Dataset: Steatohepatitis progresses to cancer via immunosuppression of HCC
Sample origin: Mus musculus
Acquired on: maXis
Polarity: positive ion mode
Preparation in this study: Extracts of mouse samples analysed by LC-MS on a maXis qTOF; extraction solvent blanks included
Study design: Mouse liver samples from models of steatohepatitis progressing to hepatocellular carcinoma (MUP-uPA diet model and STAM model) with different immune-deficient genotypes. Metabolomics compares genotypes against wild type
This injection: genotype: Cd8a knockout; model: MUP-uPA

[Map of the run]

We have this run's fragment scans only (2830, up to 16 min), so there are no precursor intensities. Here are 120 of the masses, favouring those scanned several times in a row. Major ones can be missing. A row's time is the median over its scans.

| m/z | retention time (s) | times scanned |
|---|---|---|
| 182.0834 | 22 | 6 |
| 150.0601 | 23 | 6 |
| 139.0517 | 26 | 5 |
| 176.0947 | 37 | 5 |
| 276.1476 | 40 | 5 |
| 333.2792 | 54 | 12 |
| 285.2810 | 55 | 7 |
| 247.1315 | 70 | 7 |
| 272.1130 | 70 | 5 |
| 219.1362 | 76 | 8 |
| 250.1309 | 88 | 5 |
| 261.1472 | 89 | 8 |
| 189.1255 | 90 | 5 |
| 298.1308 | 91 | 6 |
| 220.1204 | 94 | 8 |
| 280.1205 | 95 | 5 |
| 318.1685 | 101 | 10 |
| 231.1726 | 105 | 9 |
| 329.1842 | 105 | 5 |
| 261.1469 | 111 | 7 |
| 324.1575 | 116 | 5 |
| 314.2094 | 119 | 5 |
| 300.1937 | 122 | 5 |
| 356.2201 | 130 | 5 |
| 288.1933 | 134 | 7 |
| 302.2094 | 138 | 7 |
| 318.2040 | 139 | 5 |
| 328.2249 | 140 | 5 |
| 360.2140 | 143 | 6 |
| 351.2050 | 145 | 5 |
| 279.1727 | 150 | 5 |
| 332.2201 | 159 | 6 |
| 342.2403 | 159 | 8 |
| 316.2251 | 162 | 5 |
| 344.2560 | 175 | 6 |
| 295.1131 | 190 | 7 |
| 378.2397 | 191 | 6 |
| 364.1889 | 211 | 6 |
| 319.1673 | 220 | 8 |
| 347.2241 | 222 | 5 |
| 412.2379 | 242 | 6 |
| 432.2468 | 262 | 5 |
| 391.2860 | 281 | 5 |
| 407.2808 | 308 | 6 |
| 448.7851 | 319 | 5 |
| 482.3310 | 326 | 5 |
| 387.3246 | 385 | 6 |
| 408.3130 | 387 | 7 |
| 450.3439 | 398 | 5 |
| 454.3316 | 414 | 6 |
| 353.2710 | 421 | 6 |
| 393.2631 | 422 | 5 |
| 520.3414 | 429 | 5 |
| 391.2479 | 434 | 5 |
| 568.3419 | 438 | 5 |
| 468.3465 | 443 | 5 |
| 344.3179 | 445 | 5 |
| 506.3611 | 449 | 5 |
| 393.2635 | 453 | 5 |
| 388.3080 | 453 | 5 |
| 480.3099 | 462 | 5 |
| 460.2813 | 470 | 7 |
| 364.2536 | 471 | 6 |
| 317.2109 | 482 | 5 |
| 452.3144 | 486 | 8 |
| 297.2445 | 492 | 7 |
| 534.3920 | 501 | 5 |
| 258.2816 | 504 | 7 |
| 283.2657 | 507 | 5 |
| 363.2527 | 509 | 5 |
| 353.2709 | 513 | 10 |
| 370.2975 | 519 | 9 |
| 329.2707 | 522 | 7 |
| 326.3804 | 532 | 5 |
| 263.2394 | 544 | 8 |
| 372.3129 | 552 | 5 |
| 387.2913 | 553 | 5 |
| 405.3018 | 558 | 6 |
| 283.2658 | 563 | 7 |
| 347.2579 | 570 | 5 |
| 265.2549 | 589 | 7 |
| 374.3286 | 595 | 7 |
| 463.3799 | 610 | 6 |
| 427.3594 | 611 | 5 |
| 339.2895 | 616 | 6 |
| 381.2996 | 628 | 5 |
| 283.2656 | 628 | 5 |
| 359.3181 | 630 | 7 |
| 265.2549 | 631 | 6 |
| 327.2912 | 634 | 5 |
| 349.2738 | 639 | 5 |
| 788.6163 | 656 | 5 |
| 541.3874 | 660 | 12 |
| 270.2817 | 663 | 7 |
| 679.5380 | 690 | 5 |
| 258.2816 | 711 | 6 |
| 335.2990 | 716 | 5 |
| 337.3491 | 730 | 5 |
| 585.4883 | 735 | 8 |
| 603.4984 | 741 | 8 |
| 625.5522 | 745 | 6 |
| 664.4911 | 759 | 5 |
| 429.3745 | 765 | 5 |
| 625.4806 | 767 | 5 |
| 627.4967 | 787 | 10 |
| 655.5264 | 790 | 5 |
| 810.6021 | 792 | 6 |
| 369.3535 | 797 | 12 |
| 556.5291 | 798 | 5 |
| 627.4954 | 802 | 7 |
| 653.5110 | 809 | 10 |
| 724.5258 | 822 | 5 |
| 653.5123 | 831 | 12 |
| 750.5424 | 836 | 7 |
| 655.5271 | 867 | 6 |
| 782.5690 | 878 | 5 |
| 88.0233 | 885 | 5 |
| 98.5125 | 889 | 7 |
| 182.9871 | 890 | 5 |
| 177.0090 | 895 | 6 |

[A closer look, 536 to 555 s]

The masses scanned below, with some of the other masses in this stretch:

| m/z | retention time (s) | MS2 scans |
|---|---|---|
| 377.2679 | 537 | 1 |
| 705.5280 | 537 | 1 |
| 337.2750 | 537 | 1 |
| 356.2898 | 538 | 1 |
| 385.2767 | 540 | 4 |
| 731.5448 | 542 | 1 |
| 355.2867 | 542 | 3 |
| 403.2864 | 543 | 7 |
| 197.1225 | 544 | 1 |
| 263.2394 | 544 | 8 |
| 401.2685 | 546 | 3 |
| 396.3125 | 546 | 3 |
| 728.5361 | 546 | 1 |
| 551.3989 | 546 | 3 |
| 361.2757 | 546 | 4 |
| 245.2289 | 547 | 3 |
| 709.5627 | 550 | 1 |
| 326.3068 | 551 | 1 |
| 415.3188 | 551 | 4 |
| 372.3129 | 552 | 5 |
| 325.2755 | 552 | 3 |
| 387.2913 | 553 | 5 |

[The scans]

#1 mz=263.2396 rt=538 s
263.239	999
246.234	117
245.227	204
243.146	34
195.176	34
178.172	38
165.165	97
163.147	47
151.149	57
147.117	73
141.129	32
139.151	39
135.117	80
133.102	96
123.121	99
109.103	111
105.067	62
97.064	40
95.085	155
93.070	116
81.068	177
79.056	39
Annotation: The ion is C18H31O+. Possibly formed in the source.
Peak assignments:
- 93.070: C7H9+ (loss of C11H22O)
- 95.085: C7H11+ (loss of C11H20O)
- 97.064: C6H9O+ (loss of C12H22)
- 133.102: C10H13+ (loss of C8H18O)
- 135.117: C10H15+ (loss of C8H16O)
- 141.129: C9H17O+ (loss of C9H14)
- 147.117: C11H15+ (loss of C7H16O)
- 151.149: C11H19+ (loss of C7H12O)
- 165.165: C12H21+ (loss of C6H10O)
- 195.176: C13H23O+ (loss of C5H8)
- 245.227: C18H29+ (loss of H2O)
- 263.239: C18H31O+ (precursor)

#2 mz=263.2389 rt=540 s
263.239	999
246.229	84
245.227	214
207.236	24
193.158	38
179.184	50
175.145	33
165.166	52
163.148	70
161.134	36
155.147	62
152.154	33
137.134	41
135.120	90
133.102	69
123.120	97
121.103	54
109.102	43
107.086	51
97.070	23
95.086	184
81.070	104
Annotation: The ion is C18H31O+. Possibly formed in the source.
Peak assignments:
- 81.070: C6H9+ (loss of C12H22O)
- 95.086: C7H11+ (loss of C11H20O)
- 107.086: C8H11+ (loss of C10H20O)
- 109.102: C8H13+ (loss of C10H18O)
- 121.103: C9H13+ (loss of C9H18O)
- 133.102: C10H13+ (loss of C8H18O)
- 137.134: C10H17+ (loss of C8H14O)
- 161.134: C12H17+ (loss of C6H14O)
- 163.148: C12H19+ (loss of C6H12O)
- 245.227: C18H29+ (loss of H2O)
- 263.239: C18H31O+ (precursor)

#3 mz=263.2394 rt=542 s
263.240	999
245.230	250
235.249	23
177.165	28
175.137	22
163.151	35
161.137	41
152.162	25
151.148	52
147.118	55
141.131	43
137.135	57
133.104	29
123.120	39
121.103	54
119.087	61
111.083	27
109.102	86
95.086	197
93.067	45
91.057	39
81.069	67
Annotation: The ion is C18H31O+. Likely class: Fatty Acyls. Possibly formed in the source.
Peak assignments:
- 81.069: C6H9+ (loss of C12H22O)
- 95.086: C7H11+ (loss of C11H20O)
- 109.102: C8H13+ (loss of C10H18O)
- 119.087: C9H11+ (loss of C9H20O)
- 121.103: C9H13+ (loss of C9H18O)
- 147.118: C11H15+ (loss of C7H16O)
- 151.148: C11H19+ (loss of C7H12O)
- 177.165: C13H21+ (loss of C5H10O)
- 245.230: C18H29+ (loss of H2O)
- 263.240: C18H31O+ (precursor)

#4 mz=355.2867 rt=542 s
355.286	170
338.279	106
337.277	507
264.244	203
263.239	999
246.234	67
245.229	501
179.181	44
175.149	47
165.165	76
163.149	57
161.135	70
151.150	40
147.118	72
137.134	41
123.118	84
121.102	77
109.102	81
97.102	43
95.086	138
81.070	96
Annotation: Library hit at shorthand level: MG 18:2 | C21H38O4 | [M+H]+. Double-bond position and branching are not determined.
Peak assignments:
- 81.070: C6H9+
- 95.086: C7H11+
- 97.102: C7H13+
- 109.102: C8H13+
- 121.102: C9H13+
- 123.118: C9H15+
- 137.134: C10H17+
- 147.118: C11H15+
- 151.150: C11H19+
- 163.149: C12H19+ (loss of C9H20O4)
- 165.165: C12H21+ (loss of C9H18O4)
- 175.149: C13H19+
- 179.181: C13H23+ (loss of C8H16O4)
- 245.229: C18H29+
- 263.239: C18H31O+ (loss of C3H8O3)
- 355.286: C21H39O4+ (precursor)

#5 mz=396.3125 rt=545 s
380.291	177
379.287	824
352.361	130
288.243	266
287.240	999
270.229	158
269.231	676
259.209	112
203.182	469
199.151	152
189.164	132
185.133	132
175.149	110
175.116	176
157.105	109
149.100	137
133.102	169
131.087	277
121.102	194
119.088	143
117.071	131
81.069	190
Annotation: Probably MG 20:4, C23H38O4, as [M+NH4]+.
Peak assignments:
- 81.069: C6H9+
- 117.071: C9H9+
- 121.102: C9H13+
- 131.087: C10H11+
- 133.102: C10H13+
- 175.149: C13H19+
- 185.133: C14H17+
- 189.164: C14H21+
- 203.182: C15H23+ (loss of C8H19NO4)
- 287.240: C20H31O+
- 379.287: C23H39O4+ (loss of NH3)

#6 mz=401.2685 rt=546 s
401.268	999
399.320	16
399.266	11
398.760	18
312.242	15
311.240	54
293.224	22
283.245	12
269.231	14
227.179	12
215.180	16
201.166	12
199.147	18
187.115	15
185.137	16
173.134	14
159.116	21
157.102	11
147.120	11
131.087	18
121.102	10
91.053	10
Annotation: Appears at about the same time as scan 5, and the two masses fit one molecule, C23H38O4, as [M+NH4]+ there and [M+Na]+ here. Going by this scan only: Tentative composition C25H37O4+. This scan alone may not settle the call.

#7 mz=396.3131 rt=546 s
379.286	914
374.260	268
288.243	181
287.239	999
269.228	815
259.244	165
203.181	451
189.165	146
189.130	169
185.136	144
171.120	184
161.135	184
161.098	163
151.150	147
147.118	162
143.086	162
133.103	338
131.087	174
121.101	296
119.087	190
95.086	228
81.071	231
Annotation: The ion is C23H42NO4+.
Peak assignments:
- 81.071: C6H9+
- 95.086: C7H11+
- 119.087: C9H11+
- 121.101: C9H13+
- 131.087: C10H11+
- 133.103: C10H13+
- 143.086: C11H11+
- 147.118: C11H15+
- 151.150: C11H19+
- 161.098: C11H13O+
- 189.130: C13H17O+
- 189.165: C14H21+
- 203.181: C15H23+ (loss of C8H19NO4)
- 259.244: C19H31+ (loss of C4H11NO4)
- 269.228: C20H29+
- 287.239: C20H31O+
- 379.286: C23H39O4+ (loss of NH3)

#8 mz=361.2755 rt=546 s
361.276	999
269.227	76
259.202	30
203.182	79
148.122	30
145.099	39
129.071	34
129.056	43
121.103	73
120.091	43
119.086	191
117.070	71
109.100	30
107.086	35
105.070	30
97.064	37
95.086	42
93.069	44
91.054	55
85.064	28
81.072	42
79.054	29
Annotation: C23H37O3+; most likely C23H36O3 as [M+H]+. No structure assigned.
Peak assignments:
- 79.054: C6H7+
- 85.064: C5H9O+
- 91.054: C7H7+
- 95.086: C7H11+
- 105.070: C8H9+
- 107.086: C8H11+
- 109.100: C8H13+
- 117.070: C9H9+
- 119.086: C9H11+
- 121.103: C9H13+
- 129.056: C6H9O3+
- 129.071: C10H9+
- 203.182: C15H23+ (loss of C8H14O3)
- 269.227: C20H29+ (loss of C3H8O3)
- 361.276: C23H37O3+ (precursor)

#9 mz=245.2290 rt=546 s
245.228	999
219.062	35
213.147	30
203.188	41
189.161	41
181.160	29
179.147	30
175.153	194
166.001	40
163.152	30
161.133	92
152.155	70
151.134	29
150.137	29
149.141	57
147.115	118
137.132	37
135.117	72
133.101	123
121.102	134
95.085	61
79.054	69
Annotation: Tentative composition C18H29+. This scan alone may not settle the call.

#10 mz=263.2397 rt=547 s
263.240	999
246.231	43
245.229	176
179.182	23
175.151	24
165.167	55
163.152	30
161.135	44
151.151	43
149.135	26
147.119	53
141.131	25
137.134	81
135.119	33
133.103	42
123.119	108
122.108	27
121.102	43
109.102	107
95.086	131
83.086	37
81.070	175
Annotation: The ion is C18H31O+. Possibly formed in the source.
Peak assignments:
- 81.070: C6H9+ (loss of C12H22O)
- 83.086: C6H11+ (loss of C12H20O)
- 95.086: C7H11+ (loss of C11H20O)
- 109.102: C8H13+ (loss of C10H18O)
- 121.102: C9H13+ (loss of C9H18O)
- 123.119: C9H15+ (loss of C9H16O)
- 133.103: C10H13+ (loss of C8H18O)
- 135.119: C10H15+ (loss of C8H16O)
- 137.134: C10H17+ (loss of C8H14O)
- 161.135: C12H17+ (loss of C6H14O)
- 179.182: C13H23+ (loss of C5H8O)
- 245.229: C18H29+ (loss of H2O)
- 263.240: C18H31O+ (precursor)

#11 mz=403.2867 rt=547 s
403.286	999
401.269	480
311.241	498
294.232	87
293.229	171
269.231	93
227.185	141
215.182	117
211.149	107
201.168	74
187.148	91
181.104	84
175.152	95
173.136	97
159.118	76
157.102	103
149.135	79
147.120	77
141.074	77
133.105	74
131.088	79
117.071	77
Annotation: Tentative composition C25H39O4+.

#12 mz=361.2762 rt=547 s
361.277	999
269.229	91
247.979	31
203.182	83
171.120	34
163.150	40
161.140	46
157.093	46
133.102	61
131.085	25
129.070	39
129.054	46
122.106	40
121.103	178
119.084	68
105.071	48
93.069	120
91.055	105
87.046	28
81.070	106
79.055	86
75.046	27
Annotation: C23H37O3+; most likely C23H36O3 as [M+H]+. No structure assigned.
Peak assignments:
- 79.055: C6H7+
- 81.070: C6H9+
- 87.046: C4H7O2+
- 91.055: C7H7+
- 93.069: C7H9+
- 105.071: C8H9+
- 129.070: C10H9+
- 133.102: C10H13+
- 163.150: C12H19+ (loss of C11H18O3)
- 203.182: C15H23+ (loss of C8H14O3)
- 269.229: C20H29+ (loss of C3H8O3)
- 361.277: C23H37O3+ (precursor)
Chance of each structure for C23H36O3 [M+H]+:
- O-Arachidonoyl Glycidol, CCCCCC=CCC=CCC=CCC=CCCCC(=O)OCC1CO1 22%
- not listed 78%

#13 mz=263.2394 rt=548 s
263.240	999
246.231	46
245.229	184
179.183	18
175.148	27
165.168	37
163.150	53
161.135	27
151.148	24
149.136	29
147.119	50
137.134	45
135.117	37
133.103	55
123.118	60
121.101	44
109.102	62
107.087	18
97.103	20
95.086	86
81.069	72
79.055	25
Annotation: The ion is C18H31O+. Possibly formed in the source.
Peak assignments:
- 79.055: C6H7+ (loss of C12H24O)
- 81.069: C6H9+ (loss of C12H22O)
- 95.086: C7H11+ (loss of C11H20O)
- 97.103: C7H13+ (loss of C11H18O)
- 107.087: C8H11+ (loss of C10H20O)
- 109.102: C8H13+ (loss of C10H18O)
- 121.101: C9H13+ (loss of C9H18O)
- 123.118: C9H15+ (loss of C9H16O)
- 133.103: C10H13+ (loss of C8H18O)
- 135.117: C10H15+ (loss of C8H16O)
- 137.134: C10H17+ (loss of C8H14O)
- 147.119: C11H15+ (loss of C7H16O)
- 151.148: C11H19+ (loss of C7H12O)
- 161.135: C12H17+ (loss of C6H14O)
- 163.150: C12H19+ (loss of C6H12O)
- 175.148: C13H19+ (loss of C5H12O)
- 245.229: C18H29+ (loss of H2O)
- 263.240: C18H31O+ (precursor)

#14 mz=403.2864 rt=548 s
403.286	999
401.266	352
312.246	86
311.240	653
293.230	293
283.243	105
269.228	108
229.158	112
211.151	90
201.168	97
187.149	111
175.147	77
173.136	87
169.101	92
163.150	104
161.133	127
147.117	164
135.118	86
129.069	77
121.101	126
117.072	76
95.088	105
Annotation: Tentative composition C25H39O4+.
Peak assignments:
- 121.101: C9H13+
- 135.118: C10H15+
- 147.117: C11H15+
- 161.133: C12H17+
- 169.101: C13H13+
- 187.149: C14H19+
- 211.151: C16H19+ (loss of C9H20O4)
- 229.158: C16H21O+ (loss of C9H18O3)
- 269.228: C20H29+ (loss of C5H10O4)
- 283.243: C21H31+ (loss of C4H8O4)
- 293.230: C22H29+
- 311.240: C22H31O+ (loss of C3H8O3)
- 403.286: C25H39O4+ (precursor)
Chance of each structure for C25H38O4 [M+H]+:
- CCC(=O)OC1CCC2C3CCC45CC6(O)CC(CC(C6)C4(C)C3CCC12C)O5 10%
- C=CC1(OC(C)=O)CCC2C3CCC4CC(OC(C)=O)CCC4(C)C3CCC21C 4%
- not listed 86%

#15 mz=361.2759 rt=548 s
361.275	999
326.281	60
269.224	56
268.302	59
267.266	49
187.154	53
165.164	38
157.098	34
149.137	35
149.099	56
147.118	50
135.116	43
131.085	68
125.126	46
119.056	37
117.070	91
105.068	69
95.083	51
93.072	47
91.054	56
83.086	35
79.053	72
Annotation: The ion is C23H37O3+.

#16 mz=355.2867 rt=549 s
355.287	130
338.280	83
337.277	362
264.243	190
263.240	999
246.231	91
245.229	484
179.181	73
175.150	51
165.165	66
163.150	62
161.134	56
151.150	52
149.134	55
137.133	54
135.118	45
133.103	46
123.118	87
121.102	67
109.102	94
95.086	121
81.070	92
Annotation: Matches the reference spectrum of MG 18:2: C21H38O4, ion [M+H]+.
Peak assignments:
- 81.070: C6H9+
- 95.086: C7H11+
- 109.102: C8H13+
- 121.102: C9H13+
- 123.118: C9H15+
- 133.103: C10H13+
- 135.118: C10H15+
- 137.133: C10H17+
- 149.134: C11H17+
- 151.150: C11H19+
- 161.134: C12H17+
- 163.150: C12H19+ (loss of C9H20O4)
- 165.165: C12H21+ (loss of C9H18O4)
- 175.150: C13H19+
- 179.181: C13H23+ (loss of C8H16O4)
- 245.229: C18H29+
- 263.240: C18H31O+ (loss of C3H8O3)
- 355.287: C21H39O4+ (precursor)

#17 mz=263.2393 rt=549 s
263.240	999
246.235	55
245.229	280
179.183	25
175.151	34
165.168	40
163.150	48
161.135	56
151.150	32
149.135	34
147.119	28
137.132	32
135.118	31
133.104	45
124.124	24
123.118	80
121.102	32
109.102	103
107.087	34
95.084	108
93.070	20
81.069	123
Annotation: The ion is C18H31O+. Possibly formed in the source.
Peak assignments:
- 81.069: C6H9+ (loss of C12H22O)
- 93.070: C7H9+ (loss of C11H22O)
- 107.087: C8H11+ (loss of C10H20O)
- 109.102: C8H13+ (loss of C10H18O)
- 121.102: C9H13+ (loss of C9H18O)
- 123.118: C9H15+ (loss of C9H16O)
- 135.118: C10H15+ (loss of C8H16O)
- 137.132: C10H17+ (loss of C8H14O)
- 147.119: C11H15+ (loss of C7H16O)
- 151.150: C11H19+ (loss of C7H12O)
- 163.150: C12H19+ (loss of C6H12O)
- 245.229: C18H29+ (loss of H2O)
- 263.240: C18H31O+ (precursor)

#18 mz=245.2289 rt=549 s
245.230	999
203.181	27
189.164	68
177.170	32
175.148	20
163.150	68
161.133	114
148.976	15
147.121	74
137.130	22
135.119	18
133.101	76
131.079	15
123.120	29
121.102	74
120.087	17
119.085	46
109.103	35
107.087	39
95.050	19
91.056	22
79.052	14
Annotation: Neutral losses: C3H6 to 203.181. Low-mass fragments fit 163.150 C12H19+, 161.133 C12H17+, 135.119 C10H15+, 121.102 C9H13+, 109.103 C8H13+, 107.087 C8H11+.

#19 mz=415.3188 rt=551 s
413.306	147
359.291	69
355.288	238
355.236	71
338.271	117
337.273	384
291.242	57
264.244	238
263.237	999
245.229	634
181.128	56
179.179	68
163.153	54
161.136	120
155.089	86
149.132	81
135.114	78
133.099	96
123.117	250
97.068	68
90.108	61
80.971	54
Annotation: Neutral losses: C6H6 to 337.273. Low-mass fragments fit 123.117 C9H15+.

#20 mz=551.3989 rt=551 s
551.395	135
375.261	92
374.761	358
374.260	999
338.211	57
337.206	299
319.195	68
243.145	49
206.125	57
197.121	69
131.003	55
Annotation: Tentative composition C31H56N2O4P+. This ion alone may not settle the call.

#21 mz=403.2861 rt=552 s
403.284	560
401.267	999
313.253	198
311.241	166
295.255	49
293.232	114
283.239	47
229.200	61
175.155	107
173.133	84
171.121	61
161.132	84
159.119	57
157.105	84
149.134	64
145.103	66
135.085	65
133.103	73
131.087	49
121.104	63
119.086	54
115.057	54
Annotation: Tentative composition C25H39O4+.

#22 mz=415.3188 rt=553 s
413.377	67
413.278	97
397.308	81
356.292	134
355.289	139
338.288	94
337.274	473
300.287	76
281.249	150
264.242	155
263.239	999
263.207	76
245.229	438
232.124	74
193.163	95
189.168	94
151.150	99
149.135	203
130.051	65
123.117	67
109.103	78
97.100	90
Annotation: Neutral losses: C6H6 to 337.274. Low-mass fragments fit 151.150 C11H19+, 130.051 C5H8NO3+.

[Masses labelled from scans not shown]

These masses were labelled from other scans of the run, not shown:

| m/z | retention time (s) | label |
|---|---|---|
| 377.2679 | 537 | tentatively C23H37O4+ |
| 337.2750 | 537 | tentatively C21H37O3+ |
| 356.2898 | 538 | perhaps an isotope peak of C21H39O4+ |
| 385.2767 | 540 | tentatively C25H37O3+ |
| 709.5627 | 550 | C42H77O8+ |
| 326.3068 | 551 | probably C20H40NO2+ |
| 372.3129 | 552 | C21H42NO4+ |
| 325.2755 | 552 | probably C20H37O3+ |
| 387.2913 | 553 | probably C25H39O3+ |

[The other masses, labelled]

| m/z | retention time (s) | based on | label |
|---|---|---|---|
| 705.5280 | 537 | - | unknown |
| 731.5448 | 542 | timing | probably [2M+Na]+ of the molecule that gives 355.2867 (putatively MG 18:2) |
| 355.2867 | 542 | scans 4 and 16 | putatively MG 18:2, C21H38O4 [M+H]+ |
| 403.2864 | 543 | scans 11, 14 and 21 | tentatively C25H39O4+ |
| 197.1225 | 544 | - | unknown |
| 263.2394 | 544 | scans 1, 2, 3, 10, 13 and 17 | C18H31O+ |
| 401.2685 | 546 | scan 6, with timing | tentatively C25H37O4+, though it may just be [M+Na]+ of the molecule that gives 396.3125 (likely MG 20:4) |
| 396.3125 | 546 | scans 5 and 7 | likely MG 20:4, C23H38O4 [M+NH4]+ |
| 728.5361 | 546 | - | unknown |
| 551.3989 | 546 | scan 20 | tentatively C31H56N2O4P+ |
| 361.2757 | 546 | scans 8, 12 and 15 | probably C23H36O3 [M+H]+ |
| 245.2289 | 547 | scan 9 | tentatively C18H29+ |
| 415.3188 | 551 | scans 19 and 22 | unknown |

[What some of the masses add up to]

- At 542 s, 2 masses probably come from one molecule, putatively MG 18:2 (C21H38O4): 355.2867 [M+H]+ and 731.5448 [2M+Na]+.